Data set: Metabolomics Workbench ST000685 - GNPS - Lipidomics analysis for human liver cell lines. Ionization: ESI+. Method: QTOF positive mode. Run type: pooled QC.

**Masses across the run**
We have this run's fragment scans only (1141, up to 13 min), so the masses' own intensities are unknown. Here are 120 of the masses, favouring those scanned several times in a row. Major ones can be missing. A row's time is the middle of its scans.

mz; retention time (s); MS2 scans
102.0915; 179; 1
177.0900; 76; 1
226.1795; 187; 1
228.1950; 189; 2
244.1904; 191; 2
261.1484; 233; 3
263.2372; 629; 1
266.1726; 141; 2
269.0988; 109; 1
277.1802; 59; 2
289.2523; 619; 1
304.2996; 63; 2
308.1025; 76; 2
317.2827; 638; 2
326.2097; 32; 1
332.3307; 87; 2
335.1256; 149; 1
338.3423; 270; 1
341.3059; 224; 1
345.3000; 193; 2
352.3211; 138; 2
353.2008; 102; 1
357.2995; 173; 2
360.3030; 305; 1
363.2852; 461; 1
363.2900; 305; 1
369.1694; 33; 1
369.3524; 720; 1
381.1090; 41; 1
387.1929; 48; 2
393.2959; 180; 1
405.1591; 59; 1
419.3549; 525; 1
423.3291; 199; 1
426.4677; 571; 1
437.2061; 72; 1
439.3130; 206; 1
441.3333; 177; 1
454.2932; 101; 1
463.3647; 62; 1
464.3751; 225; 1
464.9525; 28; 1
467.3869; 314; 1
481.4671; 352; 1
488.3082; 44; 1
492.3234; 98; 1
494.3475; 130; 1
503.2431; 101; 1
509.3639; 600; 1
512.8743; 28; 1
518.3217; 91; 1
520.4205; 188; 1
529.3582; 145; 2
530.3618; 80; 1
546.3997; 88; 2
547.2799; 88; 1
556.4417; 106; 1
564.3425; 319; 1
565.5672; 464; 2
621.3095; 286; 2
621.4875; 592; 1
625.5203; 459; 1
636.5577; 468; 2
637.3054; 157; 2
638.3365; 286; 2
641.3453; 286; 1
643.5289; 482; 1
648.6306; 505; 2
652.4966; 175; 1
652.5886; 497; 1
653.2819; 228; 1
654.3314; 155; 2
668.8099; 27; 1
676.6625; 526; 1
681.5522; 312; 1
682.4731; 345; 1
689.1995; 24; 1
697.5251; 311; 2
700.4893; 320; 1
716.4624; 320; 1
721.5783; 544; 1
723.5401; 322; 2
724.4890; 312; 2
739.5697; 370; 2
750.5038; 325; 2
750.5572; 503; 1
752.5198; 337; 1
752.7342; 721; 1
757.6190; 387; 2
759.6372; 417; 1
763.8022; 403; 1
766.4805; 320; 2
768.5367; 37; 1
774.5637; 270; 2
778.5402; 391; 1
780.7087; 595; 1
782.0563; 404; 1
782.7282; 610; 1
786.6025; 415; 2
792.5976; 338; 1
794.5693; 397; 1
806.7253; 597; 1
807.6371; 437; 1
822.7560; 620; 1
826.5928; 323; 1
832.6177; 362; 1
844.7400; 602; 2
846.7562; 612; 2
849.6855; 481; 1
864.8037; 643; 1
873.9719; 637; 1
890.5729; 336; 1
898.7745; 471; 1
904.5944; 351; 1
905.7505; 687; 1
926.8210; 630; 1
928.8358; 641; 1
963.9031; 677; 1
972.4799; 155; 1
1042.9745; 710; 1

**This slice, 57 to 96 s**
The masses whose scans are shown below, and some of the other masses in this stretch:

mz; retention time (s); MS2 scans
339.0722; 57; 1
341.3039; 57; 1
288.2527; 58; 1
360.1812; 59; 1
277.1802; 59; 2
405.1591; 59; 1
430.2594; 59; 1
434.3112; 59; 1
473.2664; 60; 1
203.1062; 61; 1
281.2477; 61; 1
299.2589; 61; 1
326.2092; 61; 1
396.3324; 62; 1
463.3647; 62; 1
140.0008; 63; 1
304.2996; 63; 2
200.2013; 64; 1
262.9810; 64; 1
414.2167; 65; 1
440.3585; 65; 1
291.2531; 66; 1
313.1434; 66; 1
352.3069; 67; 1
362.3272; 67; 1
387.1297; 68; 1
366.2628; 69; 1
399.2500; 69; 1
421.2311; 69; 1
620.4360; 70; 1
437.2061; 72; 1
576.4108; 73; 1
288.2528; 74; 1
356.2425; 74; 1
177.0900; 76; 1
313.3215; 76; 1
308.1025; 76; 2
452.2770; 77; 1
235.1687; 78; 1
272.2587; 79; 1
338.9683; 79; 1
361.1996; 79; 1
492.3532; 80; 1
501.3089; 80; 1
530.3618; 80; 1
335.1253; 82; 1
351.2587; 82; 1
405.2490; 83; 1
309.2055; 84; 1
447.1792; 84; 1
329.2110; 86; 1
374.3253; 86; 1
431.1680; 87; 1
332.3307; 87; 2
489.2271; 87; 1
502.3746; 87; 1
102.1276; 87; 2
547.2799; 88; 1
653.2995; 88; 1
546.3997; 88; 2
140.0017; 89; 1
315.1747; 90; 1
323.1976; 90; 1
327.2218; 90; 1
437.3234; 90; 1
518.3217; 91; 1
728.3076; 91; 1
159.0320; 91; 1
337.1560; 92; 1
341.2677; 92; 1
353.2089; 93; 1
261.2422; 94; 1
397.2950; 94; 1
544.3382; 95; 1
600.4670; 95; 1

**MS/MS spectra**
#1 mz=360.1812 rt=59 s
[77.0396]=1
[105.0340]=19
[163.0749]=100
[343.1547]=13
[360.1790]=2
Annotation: Precursor loses NH3 to 343.1547. Peaks explained: 343.1547 C20H23O5+, 163.0749 C10H11O2+, 105.0340 C7H5O+. [M+NH4]+ of C20H22O5; a weak lead is Di(propylene glycol) dibenzoate, CC(COCC(C)OC(=O)c1ccccc1)OC(=O)c1ccccc1 or something close to it.
Chance of each structure for C20H22O5 [M+NH4]+: Di(propylene glycol) dibenzoate, CC(COCC(C)OC(=O)c1ccccc1)OC(=O)c1ccccc1: 0.40 | 3-(3-benzoyloxypropoxy)propyl benzoate, O=C(OCCCOCCCOC(=O)c1ccccc1)c1ccccc1: 0.08 | 2-(2-benzoyloxypropoxy)propyl benzoate, CC(COC(=O)c1ccccc1)OCC(C)OC(=O)c1ccccc1: 0.04 | 2-(1-benzoyloxypropan-2-yloxy)propyl benzoate, CC(COC(=O)c1ccccc1)OC(C)COC(=O)c1ccccc1: 0.03 | other: 0.45

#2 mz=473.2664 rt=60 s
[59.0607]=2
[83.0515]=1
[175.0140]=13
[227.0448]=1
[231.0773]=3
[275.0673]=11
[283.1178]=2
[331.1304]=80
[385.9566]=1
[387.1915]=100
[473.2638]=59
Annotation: Ranked ion formulas (unconfirmed): C26H37N2O6+ 0.14.

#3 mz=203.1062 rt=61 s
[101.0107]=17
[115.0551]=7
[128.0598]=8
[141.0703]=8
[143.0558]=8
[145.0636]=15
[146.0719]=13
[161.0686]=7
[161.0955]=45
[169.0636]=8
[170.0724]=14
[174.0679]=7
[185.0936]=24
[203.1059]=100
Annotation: Composition C13H15O2+; not identified further.

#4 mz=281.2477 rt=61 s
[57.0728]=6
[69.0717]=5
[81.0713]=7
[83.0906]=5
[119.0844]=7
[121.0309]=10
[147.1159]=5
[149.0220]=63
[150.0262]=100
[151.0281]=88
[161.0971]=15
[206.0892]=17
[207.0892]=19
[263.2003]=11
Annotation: Ion formula probably C18H33O2+. Another ion of the same compound would help confirm this. Some main peaks are unassigned, so the spectrum may be mixed.

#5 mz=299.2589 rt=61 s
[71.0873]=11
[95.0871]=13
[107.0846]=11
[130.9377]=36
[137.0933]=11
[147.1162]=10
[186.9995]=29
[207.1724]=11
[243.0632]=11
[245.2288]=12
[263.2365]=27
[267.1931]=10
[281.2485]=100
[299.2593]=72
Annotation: Precursor loses H2O to 281.2485, 2 H2O to 263.2365.

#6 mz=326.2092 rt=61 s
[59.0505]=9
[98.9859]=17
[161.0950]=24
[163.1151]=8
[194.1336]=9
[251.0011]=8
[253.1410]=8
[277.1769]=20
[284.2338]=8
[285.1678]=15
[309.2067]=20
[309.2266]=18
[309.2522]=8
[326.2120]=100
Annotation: Composition C16H33KNO3+; not identified further. Another ion of the same compound would help confirm this.

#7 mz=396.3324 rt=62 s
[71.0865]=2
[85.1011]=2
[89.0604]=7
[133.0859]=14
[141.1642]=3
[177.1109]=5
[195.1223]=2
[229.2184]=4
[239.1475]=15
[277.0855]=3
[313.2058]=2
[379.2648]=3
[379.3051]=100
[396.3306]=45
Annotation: Precursor loses NH3 to 379.3051. Fragment formulas: 379.3051 C20H43O6+, 239.1475 C10H23O6+, 133.0859 C6H13O3+. [M+NH4]+ of C20H42O6; a weak lead is 2-[2-[2-[2-(2-decoxyethoxy)ethoxy]ethoxy]ethoxy]ethanol, CCCCCCCCCCOCCOCCOCCOCCOCCO or something close to it.
Chance of each structure for C20H42O6 [M+NH4]+: 2-[2-[2-[2-(2-decoxyethoxy)ethoxy]ethoxy]ethoxy]ethanol, CCCCCCCCCCOCCOCCOCCOCCOCCO: 0.35 | CC(C)CCCCCCCOCCOCCOCCOCCOCCO: 0.11 | CCCCCCC(C)CCOCCOCCOCCOCCOCCO: 0.05 | CCCCC(C)CCCCOCCOCCOCCOCCOCCO: 0.05 | CCCCCCCC(C)COCCOCCOCCOCCOCCO: 0.05 | other: 0.39

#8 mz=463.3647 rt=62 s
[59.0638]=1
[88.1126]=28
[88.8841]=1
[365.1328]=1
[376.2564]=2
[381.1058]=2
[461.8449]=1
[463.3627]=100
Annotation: Fragments with one fitting formula: 88.1126 C5H14N+. Ranked ion formulas (unconfirmed): C26H47N4O3+ 0.17.

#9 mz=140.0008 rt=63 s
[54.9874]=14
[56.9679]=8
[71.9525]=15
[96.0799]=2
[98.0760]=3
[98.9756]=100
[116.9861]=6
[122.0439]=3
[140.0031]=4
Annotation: Likely inorganic or metal-containing ion.

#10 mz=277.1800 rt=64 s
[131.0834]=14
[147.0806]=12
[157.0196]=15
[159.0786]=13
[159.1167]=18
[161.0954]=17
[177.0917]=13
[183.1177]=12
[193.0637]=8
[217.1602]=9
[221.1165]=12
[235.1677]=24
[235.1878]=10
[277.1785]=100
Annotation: Composition C17H25O3+; not identified further.

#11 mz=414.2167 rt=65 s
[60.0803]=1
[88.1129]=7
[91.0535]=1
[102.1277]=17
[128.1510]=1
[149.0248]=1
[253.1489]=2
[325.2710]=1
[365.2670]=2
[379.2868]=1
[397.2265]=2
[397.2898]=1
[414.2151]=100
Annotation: Fragments with one fitting formula: 102.1277 C6H16N+, 88.1129 C5H14N+, 60.0803 C3H10N+. Ranked ion formulas (unconfirmed): C17H38NO6P2+ 0.18.

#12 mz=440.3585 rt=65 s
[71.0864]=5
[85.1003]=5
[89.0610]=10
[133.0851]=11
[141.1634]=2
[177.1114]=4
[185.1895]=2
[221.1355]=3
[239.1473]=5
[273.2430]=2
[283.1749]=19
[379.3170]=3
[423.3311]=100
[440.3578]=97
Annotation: Precursor loses NH3 to 423.3311. [M+NH4]+ of C22H46O7; a weak lead is CCCCCCCCCCOCCOCCOCCOCCOCCOCCO or something close to it.

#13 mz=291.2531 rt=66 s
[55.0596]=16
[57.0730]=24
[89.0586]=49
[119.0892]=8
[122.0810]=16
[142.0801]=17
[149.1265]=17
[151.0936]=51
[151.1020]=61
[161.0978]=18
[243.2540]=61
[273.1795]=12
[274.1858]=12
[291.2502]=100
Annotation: Ion formula probably C16H35O4+. The call may need more than this one scan.

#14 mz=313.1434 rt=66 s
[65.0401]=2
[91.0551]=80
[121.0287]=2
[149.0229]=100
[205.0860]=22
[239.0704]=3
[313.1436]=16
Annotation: Peaks explained: 149.0229 C8H5O3+, 91.0551 C7H7+. [M+H]+ of C19H20O4; probably Benzyl butyl phthalate, CCCCOC(=O)c1ccccc1C(=O)OCc1ccccc1 or a near isomer.
Chance of each structure for C19H20O4 [M+H]+: Benzyl butyl phthalate, CCCCOC(=O)c1ccccc1C(=O)OCc1ccccc1: 0.45 | other: 0.55

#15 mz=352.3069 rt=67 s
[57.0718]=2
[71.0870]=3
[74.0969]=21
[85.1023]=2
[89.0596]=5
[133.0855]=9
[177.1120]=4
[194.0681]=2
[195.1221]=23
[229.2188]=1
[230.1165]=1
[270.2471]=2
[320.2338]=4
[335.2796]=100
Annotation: Composition C18H42NO5+; not identified further.

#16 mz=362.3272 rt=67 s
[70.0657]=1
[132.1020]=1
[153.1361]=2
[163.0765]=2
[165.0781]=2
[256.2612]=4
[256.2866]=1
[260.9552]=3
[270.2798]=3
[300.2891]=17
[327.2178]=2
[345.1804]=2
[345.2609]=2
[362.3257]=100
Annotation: Ranked ion formulas (unconfirmed): C20H44NO4+ 0.53.

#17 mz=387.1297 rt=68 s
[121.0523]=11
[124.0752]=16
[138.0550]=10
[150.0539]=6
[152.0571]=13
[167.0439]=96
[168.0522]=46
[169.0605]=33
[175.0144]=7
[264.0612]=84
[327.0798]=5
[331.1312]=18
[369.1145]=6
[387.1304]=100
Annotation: Likely formula C18H18N4O6 ([M+H]+, ion C18H19N4O6+).
Chance of each structure for C18H18N4O6 [M+H]+: COc1cc([N+](=O)[O-])ccc1N=NC(C(C)=O)C(=O)Nc1ccccc1OC: 0.49 | COc1ccc(N=NC(C(C)=O)C(=O)Nc2ccccc2OC)c([N+](=O)[O-])c1: 0.18 | other: 0.33

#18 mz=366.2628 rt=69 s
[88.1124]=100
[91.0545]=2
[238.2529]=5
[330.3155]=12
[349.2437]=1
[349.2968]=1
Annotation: Assigned ions: 238.2529 C16H32N+, 88.1124 C5H14N+. Ion formula probably C21H36NO4+.

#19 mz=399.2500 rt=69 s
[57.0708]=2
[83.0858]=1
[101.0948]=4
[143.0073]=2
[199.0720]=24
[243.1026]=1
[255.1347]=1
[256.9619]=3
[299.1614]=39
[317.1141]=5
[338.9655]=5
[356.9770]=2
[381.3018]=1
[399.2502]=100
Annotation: Assigned product ions: 299.1614 C12H28O6P+, 199.0720 C6H16O5P+. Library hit: Tri(butoxyethyl)phosphate; C18H39O7P; [M+H]+; C(CCC)OCCOP(=O)(OCCOCCCC)OCCOCCCC.

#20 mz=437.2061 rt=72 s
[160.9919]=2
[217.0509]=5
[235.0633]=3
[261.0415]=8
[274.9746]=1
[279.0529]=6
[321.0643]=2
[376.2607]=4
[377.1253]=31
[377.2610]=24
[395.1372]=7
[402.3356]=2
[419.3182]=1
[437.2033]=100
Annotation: Elutes with scan 19, and the two masses fit one molecule, C18H39O7P, as [M+H]+ there and [M+K]+ here. That would make the ion C18H39KO7P+.

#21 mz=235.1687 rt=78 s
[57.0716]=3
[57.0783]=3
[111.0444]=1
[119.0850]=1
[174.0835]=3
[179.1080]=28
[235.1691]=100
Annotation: Ranked ion formulas (unconfirmed): C15H23O2+ 0.41.

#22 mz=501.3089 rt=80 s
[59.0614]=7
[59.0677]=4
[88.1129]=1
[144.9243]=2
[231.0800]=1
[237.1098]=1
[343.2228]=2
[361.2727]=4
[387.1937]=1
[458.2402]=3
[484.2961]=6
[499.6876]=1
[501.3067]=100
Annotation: Fragments with one fitting formula: 88.1129 C5H14N+, 59.0614 C2H7N2+.

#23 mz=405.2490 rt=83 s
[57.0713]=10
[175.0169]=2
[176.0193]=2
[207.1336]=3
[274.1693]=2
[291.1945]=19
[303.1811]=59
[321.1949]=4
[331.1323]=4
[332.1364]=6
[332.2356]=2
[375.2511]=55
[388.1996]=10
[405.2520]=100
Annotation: Ion formula probably C21H33N4O4+. This scan alone may not settle the call.

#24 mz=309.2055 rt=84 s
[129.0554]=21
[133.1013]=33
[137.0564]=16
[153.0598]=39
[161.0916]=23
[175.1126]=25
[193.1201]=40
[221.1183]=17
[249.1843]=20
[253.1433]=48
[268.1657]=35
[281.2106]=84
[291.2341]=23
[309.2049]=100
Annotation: Precursor loses CO to 281.2106, C4H8 to 253.1433, C2H4O2 to 249.1843. Peaks explained: 281.2106 C17H29O3+, 253.1433 C14H21O4+, 249.1843 C16H25O2+, 175.1126 C12H15O+, 133.1013 C10H13+, 129.0554 C6H9O3+. Ion formula probably C18H29O4+.
Chance of each structure for C18H28O4 [M+H]+: CCC(C)(C)C(=O)OC12CC3CC(C)(CC(C)(C1)OC3=O)C2: 0.16 | CCC(C)(C)C(=O)OC12CC3(C)CC(CC(C)(C3)C1)OC2=O: 0.07 | (3-acetyloxy-1-adamantyl) 2,2-dimethylbutanoate, CCC(C)(C)C(=O)OC12CC3CC(CC(OC(C)=O)(C3)C1)C2: 0.04 | methyl 3-(2,2-dimethylbutanoyloxy)adamantane-1-carboxylate, CCC(C)(C)C(=O)OC12CC3CC(C1)CC(C(=O)OC)(C3)C2: 0.04 | other: 0.69

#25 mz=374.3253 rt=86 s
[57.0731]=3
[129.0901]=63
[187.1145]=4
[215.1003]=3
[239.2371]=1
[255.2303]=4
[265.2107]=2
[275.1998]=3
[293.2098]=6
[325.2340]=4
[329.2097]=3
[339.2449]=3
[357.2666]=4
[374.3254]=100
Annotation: Ion formula probably C21H44NO4+. The call may need more than this one scan.

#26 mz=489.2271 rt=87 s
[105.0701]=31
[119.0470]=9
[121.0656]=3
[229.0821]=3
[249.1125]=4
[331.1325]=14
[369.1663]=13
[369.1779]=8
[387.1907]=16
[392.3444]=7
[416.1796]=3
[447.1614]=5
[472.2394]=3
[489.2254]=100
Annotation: Fragments with one fitting formula: 121.0656 C8H9O+, 105.0701 C8H9+.

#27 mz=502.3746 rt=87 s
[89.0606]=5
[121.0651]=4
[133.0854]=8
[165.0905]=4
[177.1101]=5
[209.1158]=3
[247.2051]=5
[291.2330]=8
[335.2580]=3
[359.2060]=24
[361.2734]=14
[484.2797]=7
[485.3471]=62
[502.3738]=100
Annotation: Precursor loses NH3 to 485.3471. Assigned product ions: 485.3471 C27H49O7+, 359.2060 C18H31O7+, 247.2051 C17H27O+. Likely formula C27H48O7 ([M+NH4]+, ion C27H52NO7+).
Chance of each structure for C27H48O7 [M+NH4]+: CCCCCCC(C)(C)c1ccc(OCCOCCOCCOCCOCCOCCO)cc1: 0.13 | CCCCCCCCCc1ccc(OCCOCCOCCOCCOCCOCCO)cc1: 0.12 | other: 0.75

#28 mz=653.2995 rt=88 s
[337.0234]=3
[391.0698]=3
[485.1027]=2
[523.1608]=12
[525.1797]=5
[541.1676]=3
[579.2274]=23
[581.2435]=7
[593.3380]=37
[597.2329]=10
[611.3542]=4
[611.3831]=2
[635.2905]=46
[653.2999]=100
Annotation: Precursor loses H2O to 635.2905, C4H8 to 597.2329.

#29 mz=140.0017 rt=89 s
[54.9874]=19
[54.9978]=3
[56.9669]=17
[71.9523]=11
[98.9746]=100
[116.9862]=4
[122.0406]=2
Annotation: Likely inorganic or metal-containing ion.

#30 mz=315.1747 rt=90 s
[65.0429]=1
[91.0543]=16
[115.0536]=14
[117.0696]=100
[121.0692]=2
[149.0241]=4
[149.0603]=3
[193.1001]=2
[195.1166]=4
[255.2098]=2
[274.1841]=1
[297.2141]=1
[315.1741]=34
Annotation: Fragments: 117.0696 C9H9+, 115.0536 C9H7+, 91.0543 C7H7+. Ion formula probably C23H23O+.

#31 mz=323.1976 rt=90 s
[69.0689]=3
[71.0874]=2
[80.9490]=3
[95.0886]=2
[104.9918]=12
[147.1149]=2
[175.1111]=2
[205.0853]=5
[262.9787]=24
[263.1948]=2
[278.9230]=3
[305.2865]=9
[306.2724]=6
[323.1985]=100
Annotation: Fragments with one fitting formula: 69.0689 C5H9+.

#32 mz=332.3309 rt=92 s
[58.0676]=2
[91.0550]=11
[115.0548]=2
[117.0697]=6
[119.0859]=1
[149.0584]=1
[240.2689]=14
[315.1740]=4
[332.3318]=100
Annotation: Assigned product ions: 240.2689 C16H34N+, 117.0697 C9H9+, 91.0550 C7H7+. [M]+ of C23H42N; probably Benzyl-dimethyl-tetradecylammonium, CCCCCCCCCCCCCC[N+](C)(C)Cc1ccccc1 or a near isomer.

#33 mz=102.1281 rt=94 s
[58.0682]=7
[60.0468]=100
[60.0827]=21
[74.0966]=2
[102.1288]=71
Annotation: Ion formula probably C6H16N+. Possibly formed in the source. Some main peaks are unassigned, so the spectrum may be mixed.

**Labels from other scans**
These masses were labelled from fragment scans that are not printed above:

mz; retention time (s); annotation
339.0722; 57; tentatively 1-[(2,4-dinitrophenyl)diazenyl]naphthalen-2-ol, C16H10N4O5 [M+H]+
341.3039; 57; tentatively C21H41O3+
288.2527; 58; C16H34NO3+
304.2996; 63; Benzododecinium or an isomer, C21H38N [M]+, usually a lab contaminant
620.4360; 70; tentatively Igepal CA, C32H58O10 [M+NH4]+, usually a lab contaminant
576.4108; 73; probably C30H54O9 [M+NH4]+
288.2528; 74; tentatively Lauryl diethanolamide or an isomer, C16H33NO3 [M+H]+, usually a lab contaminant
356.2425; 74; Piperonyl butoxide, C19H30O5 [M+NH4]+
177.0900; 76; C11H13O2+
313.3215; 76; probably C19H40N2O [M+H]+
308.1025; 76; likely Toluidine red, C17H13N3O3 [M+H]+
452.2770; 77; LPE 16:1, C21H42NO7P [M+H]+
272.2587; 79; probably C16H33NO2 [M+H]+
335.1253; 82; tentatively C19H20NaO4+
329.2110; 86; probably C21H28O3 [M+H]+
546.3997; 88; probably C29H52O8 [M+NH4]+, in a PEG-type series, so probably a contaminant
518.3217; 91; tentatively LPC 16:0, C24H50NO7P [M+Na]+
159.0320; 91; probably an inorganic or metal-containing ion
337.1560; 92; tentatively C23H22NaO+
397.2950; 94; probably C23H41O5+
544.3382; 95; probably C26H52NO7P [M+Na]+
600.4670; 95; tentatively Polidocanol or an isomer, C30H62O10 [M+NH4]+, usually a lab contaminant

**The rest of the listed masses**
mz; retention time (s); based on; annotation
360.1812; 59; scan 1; tentatively Di(propylene glycol) dibenzoate or an isomer, C20H22O5 [M+NH4]+, usually a lab contaminant
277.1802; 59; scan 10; C17H25O3+
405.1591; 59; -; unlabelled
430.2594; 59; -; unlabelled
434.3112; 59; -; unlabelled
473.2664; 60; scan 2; unlabelled
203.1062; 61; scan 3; C13H15O2+
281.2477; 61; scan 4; tentatively C18H33O2+ (the spectrum may be mixed)
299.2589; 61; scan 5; unlabelled
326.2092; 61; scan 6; probably C16H33KNO3+
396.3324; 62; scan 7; tentatively 2-[2-[2-[2-(2-decoxyethoxy)ethoxy]ethoxy]ethoxy]ethanol or an isomer, C20H42O6 [M+NH4]+, usually a lab contaminant
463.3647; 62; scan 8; unlabelled
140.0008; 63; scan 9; probably an inorganic or metal-containing ion
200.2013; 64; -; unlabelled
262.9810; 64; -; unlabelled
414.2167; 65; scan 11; unlabelled
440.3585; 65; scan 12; tentatively CCCCCCCCCCOCCOCCOCCOCCOCCOCCO or an isomer, C22H46O7 [M+NH4]+, usually a lab contaminant
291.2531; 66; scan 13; tentatively C16H35O4+
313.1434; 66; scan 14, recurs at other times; likely Benzyl butyl phthalate or an isomer, C19H20O4 [M+H]+, usually a lab contaminant (perhaps background, or a peak's tail)
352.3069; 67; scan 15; C18H42NO5+
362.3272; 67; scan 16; unlabelled
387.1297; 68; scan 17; probably C18H18N4O6 [M+H]+
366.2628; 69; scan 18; tentatively C21H36NO4+
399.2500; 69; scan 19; putatively Tri(butoxyethyl)phosphate, C18H39O7P [M+H]+, usually a lab contaminant
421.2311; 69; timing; probably [M+Na]+ of the molecule that gives 399.2500 (putatively Tri(butoxyethyl)phosphate), usually a lab contaminant
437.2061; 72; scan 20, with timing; probably [M+K]+ of the molecule that gives 399.2500 (putatively Tri(butoxyethyl)phosphate), usually a lab contaminant
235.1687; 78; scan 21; unlabelled
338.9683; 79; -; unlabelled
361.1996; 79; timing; probably [M+Na]+ of the molecule that gives 356.2425 (Piperonyl butoxide)
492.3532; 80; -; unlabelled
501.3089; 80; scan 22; unlabelled
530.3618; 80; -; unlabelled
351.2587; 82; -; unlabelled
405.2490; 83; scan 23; tentatively C21H33N4O4+
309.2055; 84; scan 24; tentatively C18H29O4+
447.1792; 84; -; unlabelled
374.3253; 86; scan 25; tentatively C21H44NO4+
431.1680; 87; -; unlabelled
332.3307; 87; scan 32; likely Benzyl-dimethyl-tetradecylammonium or an isomer, C23H42N [M]+, usually a lab contaminant
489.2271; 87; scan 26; unlabelled
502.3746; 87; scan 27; probably C27H48O7 [M+NH4]+, in a PEG-type series, so probably a contaminant
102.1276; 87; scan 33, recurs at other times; tentatively C6H16N+ (the spectrum may be mixed) (perhaps background, or a peak's tail)
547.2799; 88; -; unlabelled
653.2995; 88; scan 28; unlabelled
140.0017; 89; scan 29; probably an inorganic or metal-containing ion
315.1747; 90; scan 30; tentatively C23H23O+
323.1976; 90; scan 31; unlabelled
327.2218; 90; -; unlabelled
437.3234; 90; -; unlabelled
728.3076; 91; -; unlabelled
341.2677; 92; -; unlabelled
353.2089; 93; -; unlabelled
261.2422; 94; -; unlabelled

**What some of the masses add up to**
- At 69 s, 3 masses probably come from one molecule, putatively Tri(butoxyethyl)phosphate (C18H39O7P), usually a lab contaminant: 399.2500 [M+H]+, 421.2311 [M+Na]+ and 437.2061 [M+K]+.
- At 74 s, 2 masses probably come from one molecule, Piperonyl butoxide (C19H30O5): 356.2425 [M+NH4]+ and 361.1996 [M+Na]+.